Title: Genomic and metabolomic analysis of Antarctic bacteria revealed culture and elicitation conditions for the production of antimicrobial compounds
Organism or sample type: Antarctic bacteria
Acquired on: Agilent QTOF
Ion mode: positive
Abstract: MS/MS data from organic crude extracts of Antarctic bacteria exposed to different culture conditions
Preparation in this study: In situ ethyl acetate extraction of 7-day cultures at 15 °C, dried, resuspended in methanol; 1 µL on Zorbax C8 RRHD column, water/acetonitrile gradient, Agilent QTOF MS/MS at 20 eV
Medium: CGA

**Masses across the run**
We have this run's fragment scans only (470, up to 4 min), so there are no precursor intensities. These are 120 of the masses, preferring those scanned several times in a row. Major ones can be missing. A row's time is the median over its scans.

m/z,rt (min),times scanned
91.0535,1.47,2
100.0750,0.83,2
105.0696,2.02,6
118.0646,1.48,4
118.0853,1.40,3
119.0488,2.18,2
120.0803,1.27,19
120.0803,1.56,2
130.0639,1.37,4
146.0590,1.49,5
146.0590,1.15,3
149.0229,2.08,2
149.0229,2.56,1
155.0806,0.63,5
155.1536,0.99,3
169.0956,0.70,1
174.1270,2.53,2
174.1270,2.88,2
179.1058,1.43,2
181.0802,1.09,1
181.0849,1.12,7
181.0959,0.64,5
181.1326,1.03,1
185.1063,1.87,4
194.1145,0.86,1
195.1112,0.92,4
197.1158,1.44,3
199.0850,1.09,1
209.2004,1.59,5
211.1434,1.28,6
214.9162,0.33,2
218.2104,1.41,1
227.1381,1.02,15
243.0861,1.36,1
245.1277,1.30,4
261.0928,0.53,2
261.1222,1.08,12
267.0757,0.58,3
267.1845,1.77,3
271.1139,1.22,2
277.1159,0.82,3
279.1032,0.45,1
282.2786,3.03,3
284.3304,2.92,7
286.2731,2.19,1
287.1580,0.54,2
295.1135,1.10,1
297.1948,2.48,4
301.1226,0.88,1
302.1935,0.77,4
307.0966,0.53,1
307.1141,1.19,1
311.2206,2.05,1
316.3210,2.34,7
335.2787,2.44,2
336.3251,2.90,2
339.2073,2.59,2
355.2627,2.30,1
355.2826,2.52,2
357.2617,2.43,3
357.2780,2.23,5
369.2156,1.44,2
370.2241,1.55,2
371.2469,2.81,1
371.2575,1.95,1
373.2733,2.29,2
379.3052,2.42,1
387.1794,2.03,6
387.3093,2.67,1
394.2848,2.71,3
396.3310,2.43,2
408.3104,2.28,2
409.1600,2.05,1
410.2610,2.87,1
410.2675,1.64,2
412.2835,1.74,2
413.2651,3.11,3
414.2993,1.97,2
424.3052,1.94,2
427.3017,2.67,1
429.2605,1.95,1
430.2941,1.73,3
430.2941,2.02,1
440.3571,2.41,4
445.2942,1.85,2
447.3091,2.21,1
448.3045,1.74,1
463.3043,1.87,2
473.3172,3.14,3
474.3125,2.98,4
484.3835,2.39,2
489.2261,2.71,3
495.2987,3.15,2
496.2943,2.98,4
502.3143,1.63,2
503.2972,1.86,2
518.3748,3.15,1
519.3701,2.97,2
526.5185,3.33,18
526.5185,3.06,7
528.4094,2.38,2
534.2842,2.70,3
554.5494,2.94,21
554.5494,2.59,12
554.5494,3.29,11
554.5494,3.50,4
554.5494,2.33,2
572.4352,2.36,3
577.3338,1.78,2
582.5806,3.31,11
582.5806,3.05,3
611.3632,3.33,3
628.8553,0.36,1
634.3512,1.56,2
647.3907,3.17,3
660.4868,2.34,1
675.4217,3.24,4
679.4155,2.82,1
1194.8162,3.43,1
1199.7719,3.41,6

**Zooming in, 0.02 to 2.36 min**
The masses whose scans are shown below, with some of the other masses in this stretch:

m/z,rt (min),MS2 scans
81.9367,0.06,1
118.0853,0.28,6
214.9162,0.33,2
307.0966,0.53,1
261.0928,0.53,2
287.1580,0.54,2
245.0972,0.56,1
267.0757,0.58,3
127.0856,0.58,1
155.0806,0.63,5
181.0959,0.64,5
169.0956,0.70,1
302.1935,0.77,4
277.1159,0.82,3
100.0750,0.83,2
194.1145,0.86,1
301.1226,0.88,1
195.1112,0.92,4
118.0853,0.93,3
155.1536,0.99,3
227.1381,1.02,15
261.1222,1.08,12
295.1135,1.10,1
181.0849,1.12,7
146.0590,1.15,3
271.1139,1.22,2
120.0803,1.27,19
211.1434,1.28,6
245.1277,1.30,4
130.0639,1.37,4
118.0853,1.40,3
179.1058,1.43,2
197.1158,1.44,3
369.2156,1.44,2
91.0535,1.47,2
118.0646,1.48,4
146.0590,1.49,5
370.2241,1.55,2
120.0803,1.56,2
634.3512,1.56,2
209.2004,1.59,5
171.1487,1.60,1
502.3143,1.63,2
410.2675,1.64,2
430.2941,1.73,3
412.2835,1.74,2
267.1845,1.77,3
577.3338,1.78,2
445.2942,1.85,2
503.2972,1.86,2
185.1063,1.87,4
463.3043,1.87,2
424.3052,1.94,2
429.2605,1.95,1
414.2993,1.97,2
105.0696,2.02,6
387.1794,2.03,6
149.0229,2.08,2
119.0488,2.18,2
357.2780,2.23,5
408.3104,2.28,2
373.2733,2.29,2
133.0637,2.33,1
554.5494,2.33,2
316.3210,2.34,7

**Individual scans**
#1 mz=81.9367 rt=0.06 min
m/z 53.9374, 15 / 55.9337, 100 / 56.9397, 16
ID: Likely inorganic or metal-containing ion.

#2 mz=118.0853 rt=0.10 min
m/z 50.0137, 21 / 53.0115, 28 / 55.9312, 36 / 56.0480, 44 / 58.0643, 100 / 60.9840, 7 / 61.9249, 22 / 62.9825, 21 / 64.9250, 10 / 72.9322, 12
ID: Ion formula C5H12NO2+; adduct and structure open. A better scan would help confirm this.
Peak formulas, by exact mass: 56.0480 = C3H6N+ (loss of C2H6O2); 58.0643 = C3H8N+ (loss of C2H4O2)

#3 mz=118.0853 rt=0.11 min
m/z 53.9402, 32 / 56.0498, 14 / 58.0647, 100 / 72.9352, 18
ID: Ion formula C5H12NO2+; adduct and structure open.
Peak formulas, by exact mass: 56.0498 = C3H6N+ (loss of C2H6O2); 58.0647 = C3H8N+ (loss of C2H4O2)

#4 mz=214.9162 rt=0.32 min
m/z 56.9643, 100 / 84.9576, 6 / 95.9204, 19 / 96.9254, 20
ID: Likely inorganic or metal-containing ion.

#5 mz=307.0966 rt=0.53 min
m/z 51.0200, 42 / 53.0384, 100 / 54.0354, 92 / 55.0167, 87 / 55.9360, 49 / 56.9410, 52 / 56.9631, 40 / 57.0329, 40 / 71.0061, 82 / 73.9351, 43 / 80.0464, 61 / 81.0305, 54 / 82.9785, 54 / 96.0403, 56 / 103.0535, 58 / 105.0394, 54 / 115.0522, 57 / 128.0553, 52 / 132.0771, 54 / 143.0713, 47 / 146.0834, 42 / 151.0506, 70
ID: By mass alone: 57.0329 C3H5O+, 55.0167 C3H3O+. No confident formula. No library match.

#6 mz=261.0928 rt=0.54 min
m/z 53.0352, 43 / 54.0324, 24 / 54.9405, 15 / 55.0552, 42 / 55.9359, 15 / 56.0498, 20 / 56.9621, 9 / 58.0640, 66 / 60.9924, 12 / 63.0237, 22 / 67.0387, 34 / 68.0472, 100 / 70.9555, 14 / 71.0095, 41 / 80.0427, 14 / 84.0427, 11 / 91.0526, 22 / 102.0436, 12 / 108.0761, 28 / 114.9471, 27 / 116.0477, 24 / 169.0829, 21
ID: By mass alone: 58.0640 C3H8N+, 56.0498 C3H6N+, 55.0552 C4H7+, 54.0324 C3H4N+. No confident formula. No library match.

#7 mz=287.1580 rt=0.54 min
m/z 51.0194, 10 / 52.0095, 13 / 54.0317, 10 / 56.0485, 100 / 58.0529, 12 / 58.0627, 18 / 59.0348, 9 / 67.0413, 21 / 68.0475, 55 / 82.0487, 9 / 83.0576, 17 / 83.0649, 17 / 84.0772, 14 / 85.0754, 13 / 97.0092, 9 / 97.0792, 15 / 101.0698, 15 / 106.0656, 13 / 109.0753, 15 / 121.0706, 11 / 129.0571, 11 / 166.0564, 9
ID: By mass alone: 106.0656 C7H8N+, 101.0698 C4H9N2O+, 85.0754 C4H9N2+, 56.0485 C3H6N+. No confident formula. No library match.

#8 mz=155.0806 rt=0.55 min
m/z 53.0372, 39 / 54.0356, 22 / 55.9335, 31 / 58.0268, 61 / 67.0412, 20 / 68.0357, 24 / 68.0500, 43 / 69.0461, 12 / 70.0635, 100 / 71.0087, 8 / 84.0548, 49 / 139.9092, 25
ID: C7H11N2O2+; most likely C7H10N2O2 as [M+H]+. No structure assigned.
Peak formulas, by exact mass: 53.0372 = C4H5+; 68.0500 = C4H6N+ (loss of C3H5NO2); 69.0461 = C3H5N2+ (loss of C4H6O2); 70.0635 = C4H8N+ (loss of C3H3NO2)
Candidates for C7H10N2O2 [M+H]+, with the chance of each: 4-ethyl-2-methoxy-1H-pyrimidin-6-one, CCc1cc(=O)[nH]c(OC)n1: 0.13; 2-methoxy-4,5-dimethyl-1H-pyrimidin-6-one, COc1nc(C)c(C)c(=O)[nH]1: 0.05; N'-but-3-yn-2-yl-N-methyloxamide, C#CC(C)NC(=O)C(=O)NC: 0.03; other: 0.79

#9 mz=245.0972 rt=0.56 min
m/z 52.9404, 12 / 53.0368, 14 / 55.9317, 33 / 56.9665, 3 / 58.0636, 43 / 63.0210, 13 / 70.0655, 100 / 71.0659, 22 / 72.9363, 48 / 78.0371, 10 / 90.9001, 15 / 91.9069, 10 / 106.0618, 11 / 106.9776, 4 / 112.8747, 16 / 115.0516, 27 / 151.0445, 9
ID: By mass alone: 70.0655 C4H8N+, 58.0636 C3H8N+. Possible markers: 70.0655 (proline immonium). No confident formula. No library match.

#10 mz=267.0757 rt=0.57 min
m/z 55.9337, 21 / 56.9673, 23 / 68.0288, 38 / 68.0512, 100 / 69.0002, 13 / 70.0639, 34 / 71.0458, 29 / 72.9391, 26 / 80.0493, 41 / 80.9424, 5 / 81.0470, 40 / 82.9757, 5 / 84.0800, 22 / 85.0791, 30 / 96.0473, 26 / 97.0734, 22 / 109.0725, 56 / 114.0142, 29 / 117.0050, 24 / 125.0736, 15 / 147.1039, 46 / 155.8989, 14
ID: Tentative composition C15H11N2O3+. A better scan would help confirm this. Much of the strong signal is not assigned to this ion.

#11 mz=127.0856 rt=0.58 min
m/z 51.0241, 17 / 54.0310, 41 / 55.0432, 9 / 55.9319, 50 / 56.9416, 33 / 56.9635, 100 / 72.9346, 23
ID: Tentative composition C6H11N2O+. A better scan would help confirm this. Much of the strong signal is not assigned to this ion.

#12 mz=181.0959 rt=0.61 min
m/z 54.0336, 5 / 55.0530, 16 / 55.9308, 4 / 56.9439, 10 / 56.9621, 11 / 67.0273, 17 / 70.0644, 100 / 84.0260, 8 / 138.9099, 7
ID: Ion formula C9H13N2O2+; adduct and structure open.
Peak formulas, by exact mass: 54.0336 = C3H4N+; 55.0530 = C4H7+; 67.0273 = C3H3N2+; 70.0644 = C4H8N+

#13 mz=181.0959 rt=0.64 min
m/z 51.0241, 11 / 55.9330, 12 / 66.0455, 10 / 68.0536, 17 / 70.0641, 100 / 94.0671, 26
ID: Ion formula C9H13N2O2+; adduct and structure open.
Peak formulas, by exact mass: 51.0241 = C4H3+; 70.0641 = C4H8N+

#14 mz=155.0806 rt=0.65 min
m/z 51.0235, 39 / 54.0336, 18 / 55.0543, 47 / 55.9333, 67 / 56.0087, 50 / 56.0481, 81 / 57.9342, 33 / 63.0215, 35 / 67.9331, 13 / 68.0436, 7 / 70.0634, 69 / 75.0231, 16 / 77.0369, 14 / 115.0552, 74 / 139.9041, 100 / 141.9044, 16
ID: Tentative composition C7H11N2O2+. Much of the strong signal is not assigned to this ion.

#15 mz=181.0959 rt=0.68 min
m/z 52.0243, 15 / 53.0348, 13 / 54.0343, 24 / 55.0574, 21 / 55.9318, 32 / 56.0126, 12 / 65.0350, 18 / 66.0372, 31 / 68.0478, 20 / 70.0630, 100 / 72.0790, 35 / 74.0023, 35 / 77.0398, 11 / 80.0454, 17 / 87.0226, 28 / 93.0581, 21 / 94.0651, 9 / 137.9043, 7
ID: Tentative composition C9H13N2O2+. Much of the strong signal is not assigned to this ion.

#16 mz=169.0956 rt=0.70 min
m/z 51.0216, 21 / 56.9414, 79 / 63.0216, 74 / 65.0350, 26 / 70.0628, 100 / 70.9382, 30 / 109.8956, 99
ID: Ion formula C8H13N2O2+; adduct and structure open. A better scan would help confirm this. Much of the strong signal is not assigned to this ion.

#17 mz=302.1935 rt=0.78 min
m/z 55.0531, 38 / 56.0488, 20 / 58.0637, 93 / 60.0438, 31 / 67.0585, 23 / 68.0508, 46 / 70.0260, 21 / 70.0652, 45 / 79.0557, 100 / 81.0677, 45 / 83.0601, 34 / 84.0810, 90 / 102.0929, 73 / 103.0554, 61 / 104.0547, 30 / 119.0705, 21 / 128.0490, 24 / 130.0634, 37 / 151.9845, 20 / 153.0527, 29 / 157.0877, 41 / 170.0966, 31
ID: C15H28NO5+; most likely C15H27NO5 as [M+H]+. No structure assigned. A better scan would help confirm this.
Peak formulas, by exact mass: 55.0531 = C4H7+; 56.0488 = C3H6N+; 58.0637 = C3H8N+; 60.0438 = C2H6NO+; 68.0508 = C4H6N+; 70.0652 = C4H8N+; 84.0810 = C5H10N+; 103.0554 = C8H7+; 119.0705 = C5H11O3+; 128.0490 = C9H6N+; 130.0634 = C9H8N+; 153.0527 = C8H9O3+; 170.0966 = C12H12N+
Candidates for C15H27NO5 [M+H]+, with the chance of each: CC1(C)CC(OC(=O)CCC(=O)O)CC(C)(C)N1CCO: 0.08; CC1(C)CC(O)CC(C)(C)N1CCOC(=O)CCC(=O)O: 0.03; other: 0.89

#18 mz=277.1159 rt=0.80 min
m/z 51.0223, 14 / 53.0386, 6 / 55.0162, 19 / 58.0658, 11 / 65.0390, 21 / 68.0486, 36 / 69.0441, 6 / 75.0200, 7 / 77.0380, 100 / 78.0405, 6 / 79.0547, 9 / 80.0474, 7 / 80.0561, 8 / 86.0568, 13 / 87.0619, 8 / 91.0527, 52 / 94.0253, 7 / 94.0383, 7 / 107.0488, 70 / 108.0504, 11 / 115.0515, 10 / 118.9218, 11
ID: Tentatively cyclo(3-Hydroxy-Pro-Tyr), O=C1NC(Cc2ccc(O)cc2)C(=O)N2CC(O)CC12 or a related isomer (C14H16N2O4, [M+H]+). Class: Carboxylic acids and derivatives.
Peak formulas, by exact mass: 51.0223 = C4H3+; 53.0386 = C4H5+; 55.0162 = C3H3O+; 58.0658 = C3H8N+; 65.0390 = C5H5+; 68.0486 = C4H6N+; 69.0441 = C3H5N2+; 77.0380 = C6H5+; 79.0547 = C6H7+; 91.0527 = C7H7+; 107.0488 = C7H7O+; 115.0515 = C4H7N2O2+

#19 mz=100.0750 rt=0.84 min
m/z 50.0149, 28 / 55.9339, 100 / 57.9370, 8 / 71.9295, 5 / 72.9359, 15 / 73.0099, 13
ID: Tentative composition C5H10NO+. Much of the strong signal is not assigned to this ion.

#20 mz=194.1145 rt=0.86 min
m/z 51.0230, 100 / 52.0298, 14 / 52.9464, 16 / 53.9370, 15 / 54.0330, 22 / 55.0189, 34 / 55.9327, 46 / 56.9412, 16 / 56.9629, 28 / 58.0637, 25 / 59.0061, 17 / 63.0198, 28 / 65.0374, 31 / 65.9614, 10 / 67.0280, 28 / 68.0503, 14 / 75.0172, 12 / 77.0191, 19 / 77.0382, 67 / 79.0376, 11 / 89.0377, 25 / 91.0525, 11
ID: By mass alone: 68.0503 C4H6N+, 58.0637 C3H8N+, 55.0189 C3H3O+, 54.0330 C3H4N+. No confident formula. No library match.

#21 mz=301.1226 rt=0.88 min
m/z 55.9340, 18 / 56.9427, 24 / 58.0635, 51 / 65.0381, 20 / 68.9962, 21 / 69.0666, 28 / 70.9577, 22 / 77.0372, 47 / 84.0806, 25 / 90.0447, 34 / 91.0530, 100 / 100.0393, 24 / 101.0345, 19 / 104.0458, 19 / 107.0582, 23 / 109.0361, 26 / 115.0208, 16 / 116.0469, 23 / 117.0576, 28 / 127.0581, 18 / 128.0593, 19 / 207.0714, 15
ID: By mass alone: 100.0393 C4H6NO2+, 84.0806 C5H10N+, 58.0635 C3H8N+. Possible markers: 84.0806 (lysine or pipecolate immonium). No confident formula. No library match.

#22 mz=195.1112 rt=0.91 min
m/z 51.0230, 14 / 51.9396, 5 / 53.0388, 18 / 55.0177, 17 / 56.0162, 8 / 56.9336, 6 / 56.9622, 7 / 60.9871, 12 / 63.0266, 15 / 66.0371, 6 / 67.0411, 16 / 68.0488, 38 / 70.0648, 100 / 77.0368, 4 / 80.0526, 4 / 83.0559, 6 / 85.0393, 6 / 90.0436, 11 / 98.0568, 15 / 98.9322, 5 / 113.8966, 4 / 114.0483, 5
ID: Tentatively O=C1C2CCCN2C(=O)C2CCCN12 or a related isomer (C10H14N2O2, [M+H]+).
Peak formulas, by exact mass: 51.0230 = C4H3+; 53.0388 = C4H5+; 55.0177 = C3H3O+; 68.0488 = C4H6N+; 70.0648 = C4H8N+; 77.0368 = C6H5+; 85.0393 = C3H5N2O+

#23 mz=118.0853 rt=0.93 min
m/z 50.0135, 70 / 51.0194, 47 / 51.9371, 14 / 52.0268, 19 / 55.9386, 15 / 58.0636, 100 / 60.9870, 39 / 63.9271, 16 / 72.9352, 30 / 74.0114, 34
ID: Ion formula C5H12NO2+; adduct and structure open. A better scan would help confirm this. Much of the strong signal is not assigned to this ion.

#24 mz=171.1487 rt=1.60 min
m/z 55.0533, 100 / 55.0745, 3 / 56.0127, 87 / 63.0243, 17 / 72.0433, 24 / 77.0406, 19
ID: C9H19N2O+; most likely C9H18N2O as [M+H]+. No structure assigned.
Peak formulas, by exact mass: 55.0533 = C4H7+; 56.0127 = C2H2NO+; 63.0243 = C5H3+; 72.0433 = C3H6NO+ (loss of C6H13N)
Candidates for C9H18N2O [M+H]+, with the chance of each: 3-Cyclohexyl-1,1-dimethylurea, CN(C)C(=O)NC1CCCCC1: 0.20; other: 0.80

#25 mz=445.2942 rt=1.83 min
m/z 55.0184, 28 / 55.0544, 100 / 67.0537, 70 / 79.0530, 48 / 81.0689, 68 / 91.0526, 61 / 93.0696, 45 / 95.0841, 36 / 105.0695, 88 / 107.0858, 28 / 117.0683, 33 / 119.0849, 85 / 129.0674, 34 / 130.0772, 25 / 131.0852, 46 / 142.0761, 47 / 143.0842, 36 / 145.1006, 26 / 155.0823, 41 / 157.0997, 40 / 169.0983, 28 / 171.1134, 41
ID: C27H41O5+; most likely C27H40O5 as [M+H]+. No structure assigned.
Peak formulas, by exact mass: 55.0184 = C3H3O+; 55.0544 = C4H7+; 67.0537 = C5H7+; 79.0530 = C6H7+; 81.0689 = C6H9+; 91.0526 = C7H7+; 93.0696 = C7H9+; 95.0841 = C7H11+; 105.0695 = C8H9+; 107.0858 = C8H11+; 117.0683 = C9H9+; 119.0849 = C9H11+; 131.0852 = C10H11+; 143.0842 = C11H11+; 145.1006 = C11H13+; 157.0997 = C12H13+

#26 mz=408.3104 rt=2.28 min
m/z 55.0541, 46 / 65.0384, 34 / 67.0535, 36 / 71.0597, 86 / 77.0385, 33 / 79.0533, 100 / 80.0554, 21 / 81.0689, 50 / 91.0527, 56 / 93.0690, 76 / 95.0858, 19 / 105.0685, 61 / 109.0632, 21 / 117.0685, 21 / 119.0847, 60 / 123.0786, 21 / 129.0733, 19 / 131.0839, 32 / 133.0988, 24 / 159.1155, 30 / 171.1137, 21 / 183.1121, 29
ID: Ion formula C24H42NO4+; adduct and structure open.
Peak formulas, by exact mass: 55.0541 = C4H7+; 65.0384 = C5H5+; 67.0535 = C5H7+; 77.0385 = C6H5+; 79.0533 = C6H7+; 81.0689 = C6H9+; 91.0527 = C7H7+; 93.0690 = C7H9+; 95.0858 = C7H11+; 105.0685 = C8H9+; 109.0632 = C7H9O+; 117.0685 = C9H9+; 119.0847 = C9H11+; 123.0786 = C8H11O+; 131.0839 = C10H11+; 159.1155 = C12H15+

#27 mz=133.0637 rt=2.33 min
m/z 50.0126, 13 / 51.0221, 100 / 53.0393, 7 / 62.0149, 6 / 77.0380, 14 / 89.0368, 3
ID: Level 4: C9H9O+.
Peak formulas, by exact mass: 51.0221 = C4H3+ (loss of C5H6O); 53.0393 = C4H5+ (loss of C5H4O); 77.0380 = C6H5+ (loss of C3H4O)

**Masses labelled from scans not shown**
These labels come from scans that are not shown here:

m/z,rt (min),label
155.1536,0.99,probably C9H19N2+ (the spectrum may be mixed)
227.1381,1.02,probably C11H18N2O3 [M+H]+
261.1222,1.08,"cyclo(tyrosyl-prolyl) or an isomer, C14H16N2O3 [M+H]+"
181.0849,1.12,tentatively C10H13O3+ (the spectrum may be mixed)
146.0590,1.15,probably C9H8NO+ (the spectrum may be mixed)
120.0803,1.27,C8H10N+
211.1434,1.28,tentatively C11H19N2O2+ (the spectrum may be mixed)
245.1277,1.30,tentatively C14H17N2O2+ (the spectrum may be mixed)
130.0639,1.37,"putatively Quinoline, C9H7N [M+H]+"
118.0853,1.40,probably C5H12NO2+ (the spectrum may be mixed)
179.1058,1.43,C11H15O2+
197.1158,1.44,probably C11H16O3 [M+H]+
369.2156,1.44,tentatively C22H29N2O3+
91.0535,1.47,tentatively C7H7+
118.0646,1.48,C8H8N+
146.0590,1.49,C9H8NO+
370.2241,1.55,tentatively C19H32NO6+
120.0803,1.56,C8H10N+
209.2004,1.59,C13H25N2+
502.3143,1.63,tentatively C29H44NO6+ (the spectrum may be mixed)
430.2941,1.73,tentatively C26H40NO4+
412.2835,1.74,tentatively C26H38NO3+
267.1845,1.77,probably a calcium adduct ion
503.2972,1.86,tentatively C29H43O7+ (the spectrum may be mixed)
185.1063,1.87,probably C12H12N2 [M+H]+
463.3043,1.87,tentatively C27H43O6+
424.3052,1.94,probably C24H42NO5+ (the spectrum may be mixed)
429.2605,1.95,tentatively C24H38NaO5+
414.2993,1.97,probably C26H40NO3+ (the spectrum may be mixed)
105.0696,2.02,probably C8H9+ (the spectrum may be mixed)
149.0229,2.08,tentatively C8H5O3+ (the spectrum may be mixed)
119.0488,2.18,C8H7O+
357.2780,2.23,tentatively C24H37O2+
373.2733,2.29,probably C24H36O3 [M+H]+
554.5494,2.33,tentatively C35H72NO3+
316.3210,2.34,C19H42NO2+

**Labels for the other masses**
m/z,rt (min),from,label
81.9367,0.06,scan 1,probably an inorganic or metal-containing ion
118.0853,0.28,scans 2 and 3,probably C5H12NO2+
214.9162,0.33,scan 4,probably an inorganic or metal-containing ion
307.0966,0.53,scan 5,unknown
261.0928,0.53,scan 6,unknown
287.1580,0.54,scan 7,unknown
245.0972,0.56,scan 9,unknown
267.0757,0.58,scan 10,tentatively C15H11N2O3+ (the spectrum may be mixed)
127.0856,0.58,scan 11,tentatively C6H11N2O+ (the spectrum may be mixed)
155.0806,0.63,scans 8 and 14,probably C7H10N2O2 [M+H]+
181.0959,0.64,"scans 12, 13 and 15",C9H13N2O2+
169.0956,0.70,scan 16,probably C8H13N2O2+ (the spectrum may be mixed)
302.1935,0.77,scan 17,probably C15H27NO5 [M+H]+
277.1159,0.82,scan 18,"tentatively cyclo(3-Hydroxy-Pro-Tyr) or an isomer, C14H16N2O4 [M+H]+"
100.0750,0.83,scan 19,tentatively C5H10NO+ (the spectrum may be mixed)
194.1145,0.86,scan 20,unknown
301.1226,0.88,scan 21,unknown
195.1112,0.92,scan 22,"tentatively O=C1C2CCCN2C(=O)C2CCCN12 or an isomer, C10H14N2O2 [M+H]+"
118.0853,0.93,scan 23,probably C5H12NO2+ (the spectrum may be mixed)
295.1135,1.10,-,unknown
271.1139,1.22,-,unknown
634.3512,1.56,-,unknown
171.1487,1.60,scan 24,probably C9H18N2O [M+H]+
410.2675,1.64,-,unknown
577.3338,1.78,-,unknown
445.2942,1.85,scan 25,probably C27H40O5 [M+H]+
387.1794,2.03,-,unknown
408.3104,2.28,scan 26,C24H42NO4+
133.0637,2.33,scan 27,C9H9O+